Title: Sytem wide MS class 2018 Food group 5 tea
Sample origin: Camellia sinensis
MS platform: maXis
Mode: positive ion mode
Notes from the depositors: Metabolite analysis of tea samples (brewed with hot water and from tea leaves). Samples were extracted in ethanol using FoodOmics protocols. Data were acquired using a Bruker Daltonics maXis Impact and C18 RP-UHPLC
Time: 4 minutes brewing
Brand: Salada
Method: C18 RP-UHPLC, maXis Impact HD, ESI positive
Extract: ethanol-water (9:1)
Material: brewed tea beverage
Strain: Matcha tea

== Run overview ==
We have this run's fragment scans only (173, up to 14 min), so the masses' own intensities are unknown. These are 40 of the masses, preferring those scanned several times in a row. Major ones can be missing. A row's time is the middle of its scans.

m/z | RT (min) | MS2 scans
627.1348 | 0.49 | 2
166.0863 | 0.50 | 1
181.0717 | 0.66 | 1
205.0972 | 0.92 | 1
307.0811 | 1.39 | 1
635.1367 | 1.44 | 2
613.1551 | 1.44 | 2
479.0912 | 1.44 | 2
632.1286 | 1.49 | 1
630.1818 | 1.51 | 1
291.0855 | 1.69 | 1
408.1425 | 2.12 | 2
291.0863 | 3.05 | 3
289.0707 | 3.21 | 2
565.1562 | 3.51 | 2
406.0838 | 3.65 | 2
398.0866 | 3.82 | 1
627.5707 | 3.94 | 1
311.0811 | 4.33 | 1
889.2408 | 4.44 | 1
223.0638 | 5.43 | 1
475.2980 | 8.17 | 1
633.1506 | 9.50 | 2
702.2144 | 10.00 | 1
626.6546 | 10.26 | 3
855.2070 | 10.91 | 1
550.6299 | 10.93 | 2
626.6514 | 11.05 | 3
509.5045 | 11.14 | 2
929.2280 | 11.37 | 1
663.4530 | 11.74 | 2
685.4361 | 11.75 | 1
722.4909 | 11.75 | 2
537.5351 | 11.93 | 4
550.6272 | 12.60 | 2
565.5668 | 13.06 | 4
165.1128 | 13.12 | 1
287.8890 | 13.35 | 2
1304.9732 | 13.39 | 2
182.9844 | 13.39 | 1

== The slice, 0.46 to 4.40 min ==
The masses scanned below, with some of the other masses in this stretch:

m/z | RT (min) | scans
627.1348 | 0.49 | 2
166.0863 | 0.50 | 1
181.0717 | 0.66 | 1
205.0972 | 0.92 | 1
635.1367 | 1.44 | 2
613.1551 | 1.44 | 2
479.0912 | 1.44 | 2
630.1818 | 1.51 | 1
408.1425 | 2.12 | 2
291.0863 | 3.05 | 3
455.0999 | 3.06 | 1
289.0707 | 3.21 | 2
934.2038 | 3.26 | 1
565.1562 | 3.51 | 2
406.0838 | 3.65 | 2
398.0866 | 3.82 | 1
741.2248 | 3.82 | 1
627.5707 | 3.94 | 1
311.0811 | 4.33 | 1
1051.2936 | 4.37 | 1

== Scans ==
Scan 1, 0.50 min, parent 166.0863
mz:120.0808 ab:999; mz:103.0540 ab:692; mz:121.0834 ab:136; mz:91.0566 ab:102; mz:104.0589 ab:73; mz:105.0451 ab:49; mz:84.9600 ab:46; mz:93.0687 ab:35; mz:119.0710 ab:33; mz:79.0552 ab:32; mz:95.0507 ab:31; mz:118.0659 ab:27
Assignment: Ion formula probably C9H12NO2+. This spectrum alone may not be enough to confirm it. Confidence 0.66.
Peak formulas, by exact mass:
120.0808 = C8H10N+
103.0540 = C8H7+
Ranked candidates for C9H11NO2 [M+H]+:
19% Phenylalanine, NC(Cc1ccccc1)C(=O)O
81% none of these

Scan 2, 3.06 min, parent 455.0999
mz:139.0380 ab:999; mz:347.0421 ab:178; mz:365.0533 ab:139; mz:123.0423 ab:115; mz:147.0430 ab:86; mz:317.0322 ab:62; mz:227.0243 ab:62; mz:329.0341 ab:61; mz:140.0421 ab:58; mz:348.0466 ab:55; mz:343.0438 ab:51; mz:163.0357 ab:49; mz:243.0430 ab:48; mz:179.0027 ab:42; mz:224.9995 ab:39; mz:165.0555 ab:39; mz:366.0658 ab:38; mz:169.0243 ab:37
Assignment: Ranked ion formulas (unconfirmed): C19H20N4NaO6S+, score 0.12. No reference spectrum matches.

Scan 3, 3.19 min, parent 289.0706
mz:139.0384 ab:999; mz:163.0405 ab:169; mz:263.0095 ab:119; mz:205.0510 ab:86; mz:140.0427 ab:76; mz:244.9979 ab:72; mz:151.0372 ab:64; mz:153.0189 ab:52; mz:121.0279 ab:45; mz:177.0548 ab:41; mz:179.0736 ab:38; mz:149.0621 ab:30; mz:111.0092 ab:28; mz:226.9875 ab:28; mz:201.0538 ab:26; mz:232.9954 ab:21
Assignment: Ion formula probably C15H13O6+. This spectrum alone may not be enough to confirm it. Confidence 0.78.
Peak formulas, by exact mass:
177.0548 = C10H9O3+
153.0189 = C7H5O4+
139.0384 = C7H7O3+
121.0279 = C7H5O2+

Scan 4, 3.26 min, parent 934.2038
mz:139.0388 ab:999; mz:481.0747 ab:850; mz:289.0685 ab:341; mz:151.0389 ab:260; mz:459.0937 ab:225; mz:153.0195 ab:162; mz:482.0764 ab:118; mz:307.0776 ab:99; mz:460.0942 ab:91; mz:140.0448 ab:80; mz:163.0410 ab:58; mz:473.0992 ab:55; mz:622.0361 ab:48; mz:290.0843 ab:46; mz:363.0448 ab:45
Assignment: [M+NH4]+ of C44H36O22; a weak lead is O=C(OC1Cc2c(O)cc(O)c(C(c3cc(O)c(O)c(O)c3)C(Cc3c(O)cc(O)cc3O)OC(=O)c3cc(O)c(O)c(O)c3)c2OC1c1cc(O)c(O)c(O)c1)c1cc(O)c(O)c(O)c1 or something close to it. Confidence 0.51.
Peak formulas, by exact mass:
481.0747 = C24H17O11+
459.0937 = C22H19O11+
151.0389 = C8H7O3+
139.0388 = C7H7O3+
Ranked candidates for C44H36O22 [M+NH4]+:
28% O=C(OC1Cc2c(O)cc(O)c(C(c3cc(O)c(O)c(O)c3)C(Cc3c(O)cc(O)cc3O)OC(=O)c3cc(O)c(O)c(O)c3)c2OC1c1cc(O)c(O)c(O)c1)c1cc(O)c(O)c(O)c1
8% O=C(OC1Cc2c(cc(O)c(C(c3cc(O)c(O)c(O)c3)C(Cc3c(O)cc(O)cc3O)OC(=O)c3cc(O)c(O)c(O)c3)c2O)OC1c1cc(O)c(O)c(O)c1)c1cc(O)c(O)c(O)c1
8% Assamicain C, O=C(OC(Cc1c(O)cc(O)cc1O)C(c1cc(O)c(O)c(O)c1)c1c(O)cc2c(c1O)OC(OC(=O)c1cc(O)c(O)c(O)c1)C(c1cc(O)c(O)c(O)c1)C2)c1cc(O)c(O)c(O)c1
6% O=C(OC1Cc2c(cc(O)c(C(c3cc(O)c(O)c(O)c3)C(Cc3cc(O)c(O)c(O)c3)OC(=O)c3cc(O)c(O)c(O)c3)c2O)OC1c1cc(O)c(O)c(O)c1)c1cc(O)c(O)c(O)c1
6% O=C(OC1Cc2c(O)cc(O)c(-c3c(C(=O)OC(Cc4cc(O)c(O)c(O)c4)Cc4c(O)cc(O)cc4O)cc(O)c(O)c3O)c2OC1c1cc(O)c(O)c(O)c1)c1cc(O)c(O)c(O)c1
44% none of these

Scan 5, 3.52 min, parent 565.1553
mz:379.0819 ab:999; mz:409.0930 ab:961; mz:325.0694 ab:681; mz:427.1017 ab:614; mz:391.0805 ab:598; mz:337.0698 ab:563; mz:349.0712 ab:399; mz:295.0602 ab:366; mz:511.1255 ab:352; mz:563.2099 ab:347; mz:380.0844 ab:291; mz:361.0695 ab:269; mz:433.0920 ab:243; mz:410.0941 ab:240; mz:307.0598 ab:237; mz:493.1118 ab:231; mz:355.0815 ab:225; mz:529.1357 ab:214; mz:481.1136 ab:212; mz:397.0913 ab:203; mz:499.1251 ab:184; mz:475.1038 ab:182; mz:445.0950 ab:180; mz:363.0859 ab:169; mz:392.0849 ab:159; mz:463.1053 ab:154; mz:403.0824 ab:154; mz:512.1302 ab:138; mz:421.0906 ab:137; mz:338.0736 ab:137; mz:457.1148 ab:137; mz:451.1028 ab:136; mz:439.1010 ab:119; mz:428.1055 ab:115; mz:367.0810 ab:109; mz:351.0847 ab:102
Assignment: Composition C26H29O14+; not identified further.

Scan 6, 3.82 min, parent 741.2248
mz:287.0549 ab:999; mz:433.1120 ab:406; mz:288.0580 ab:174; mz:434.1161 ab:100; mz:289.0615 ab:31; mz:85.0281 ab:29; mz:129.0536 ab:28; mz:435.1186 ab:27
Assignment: Likely formula C33H40O19 ([M+H]+, ion C33H41O19+). Confidence 1.00. Likely class: Flavonoids.
Peak formulas, by exact mass:
433.1120 = C21H21O10+
287.0549 = C15H11O6+
Ranked candidates for C33H40O19 [M+H]+:
13% CC1OC(Oc2cc(O)c3c(=O)c(OC4OC(C)C(O)C(O)C4OC4OC(CO)C(O)C(O)C4O)c(-c4ccc(O)cc4)oc3c2)C(O)C(O)C1O
13% CC1OC(Oc2cc(O)c3c(=O)c(OC4OC(C)C(OC5OC(CO)C(O)C(O)C5O)C(O)C4O)c(-c4ccc(O)cc4)oc3c2)C(O)C(O)C1O
8% Kaempferol-3-Glucoside-2''-Rhamnoside-7-Rhamnoside, CC1OC(Oc2cc(O)c3c(=O)c(OC4OC(CO)C(O)C(O)C4OC4OC(C)C(O)C(O)C4O)c(-c4ccc(O)cc4)oc3c2)C(O)C(O)C1O
8% CC1OC(Oc2c(-c3ccc(O)cc3)oc3cc(OC4OC(CO)C(O)C(O)C4OC4OC(C)C(O)C(O)C4O)cc(O)c3c2=O)C(O)C(O)C1O
58% none of these

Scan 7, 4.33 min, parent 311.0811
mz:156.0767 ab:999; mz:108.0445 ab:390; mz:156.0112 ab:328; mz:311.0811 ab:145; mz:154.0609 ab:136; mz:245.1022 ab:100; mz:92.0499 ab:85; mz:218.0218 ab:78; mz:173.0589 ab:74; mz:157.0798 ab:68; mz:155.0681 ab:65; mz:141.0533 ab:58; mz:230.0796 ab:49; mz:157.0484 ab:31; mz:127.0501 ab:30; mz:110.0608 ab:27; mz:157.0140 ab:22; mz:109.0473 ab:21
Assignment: Likely Sulfadimethoxine, COc1cc(NS(=O)(=O)c2ccc(N)cc2)nc(OC)n1 (C12H14N4O4S, [M+H]+). Confidence 0.79. Likely class: Benzene and substituted derivatives.
Peak formulas, by exact mass:
311.0811 = C12H15N4O4S+ (precursor)
245.1022 = C12H13N4O2+
218.0218 = C6H8N3O4S+ (piece *S(=O)(=O)Nc1cc(OC)nc(OC)n1)
156.0767 = C6H10N3O2+ (piece *Nc1cc(OC)nc(OC)n1)
156.0112 = C6H6NO2S+ (piece *S(=O)(=O)c1ccc(N)cc1)
154.0609 = C6H8N3O2+ (piece *Nc1cc(OC)nc(OC)n1)
108.0445 = C6H6NO+
92.0499 = C6H6N+ (piece *c1ccc(N)cc1)
Ranked candidates for C12H14N4O4S [M+H]+:
79% Sulfadimethoxine, COc1cc(NS(=O)(=O)c2ccc(N)cc2)nc(OC)n1
9% sulphamoprine, COc1cc(OC)nc(NS(=O)(=O)c2ccc(N)cc2)n1
5% Sulfadoxine, COc1ncnc(NS(=O)(=O)c2ccc(N)cc2)c1OC
7% none of these

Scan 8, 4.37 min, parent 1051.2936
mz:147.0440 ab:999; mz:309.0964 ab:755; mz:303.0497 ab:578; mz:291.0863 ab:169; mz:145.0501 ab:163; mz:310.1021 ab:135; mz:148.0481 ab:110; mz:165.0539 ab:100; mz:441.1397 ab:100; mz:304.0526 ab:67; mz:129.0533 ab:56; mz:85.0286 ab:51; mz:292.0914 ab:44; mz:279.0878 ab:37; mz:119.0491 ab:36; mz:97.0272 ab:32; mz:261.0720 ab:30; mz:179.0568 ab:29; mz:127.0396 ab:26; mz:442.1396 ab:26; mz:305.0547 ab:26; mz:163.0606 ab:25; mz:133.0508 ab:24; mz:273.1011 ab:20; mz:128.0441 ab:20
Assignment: Likely formula C47H54O27 ([M+H]+, ion C47H55O27+). Confidence 0.97. Likely class: Flavonoids.
Peak formulas, by exact mass:
441.1397 = C20H25O11+
309.0964 = C15H17O7+
303.0497 = C15H11O7+
291.0863 = C15H15O6+
165.0539 = C9H9O3+
147.0440 = C9H7O2+
145.0501 = C6H9O4+
85.0286 = C4H5O2+
Ranked candidates for C47H54O27 [M+H]+:
11% Camelliquercetiside A, CC1OC(OCC2OC(Oc3c(-c4ccc(O)c(O)c4)oc4cc(O)cc(O)c4c3=O)C(OC(=O)C=Cc3ccc(O)cc3)C(OC3OCC(O)C(O)C3O)C2O)C(O)C(OC2OC(CO)C(O)C(O)C2O)C1O
89% none of these

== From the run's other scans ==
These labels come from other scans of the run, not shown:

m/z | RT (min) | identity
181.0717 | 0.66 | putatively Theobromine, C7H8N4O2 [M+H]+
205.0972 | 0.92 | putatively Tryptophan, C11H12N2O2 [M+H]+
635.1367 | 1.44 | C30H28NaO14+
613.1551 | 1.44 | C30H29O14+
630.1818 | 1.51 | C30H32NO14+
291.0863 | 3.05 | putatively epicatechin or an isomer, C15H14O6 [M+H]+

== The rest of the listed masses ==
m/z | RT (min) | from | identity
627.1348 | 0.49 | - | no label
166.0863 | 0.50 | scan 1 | tentatively C9H12NO2+
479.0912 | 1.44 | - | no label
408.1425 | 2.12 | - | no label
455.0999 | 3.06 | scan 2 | no label
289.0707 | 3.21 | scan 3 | tentatively C15H13O6+
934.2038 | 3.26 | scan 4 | tentatively O=C(OC1Cc2c(O)cc(O)c(C(c3cc(O)c(O)c(O)c3)C(Cc3c(O)cc(O)cc3O)OC(=O)c3cc(O)c(O)c(O)c3)c2OC1c1cc(O)c(O)c(O)c1)c1cc(O)c(O)c(O)c1 or an isomer, C44H36O22 [M+NH4]+
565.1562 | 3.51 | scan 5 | probably C26H29O14+
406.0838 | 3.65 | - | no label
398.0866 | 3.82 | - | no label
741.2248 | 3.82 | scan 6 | probably C33H40O19 [M+H]+
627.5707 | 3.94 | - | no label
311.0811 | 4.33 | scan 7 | likely Sulfadimethoxine, C12H14N4O4S [M+H]+, often an added standard
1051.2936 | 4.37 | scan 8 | probably C47H54O27 [M+H]+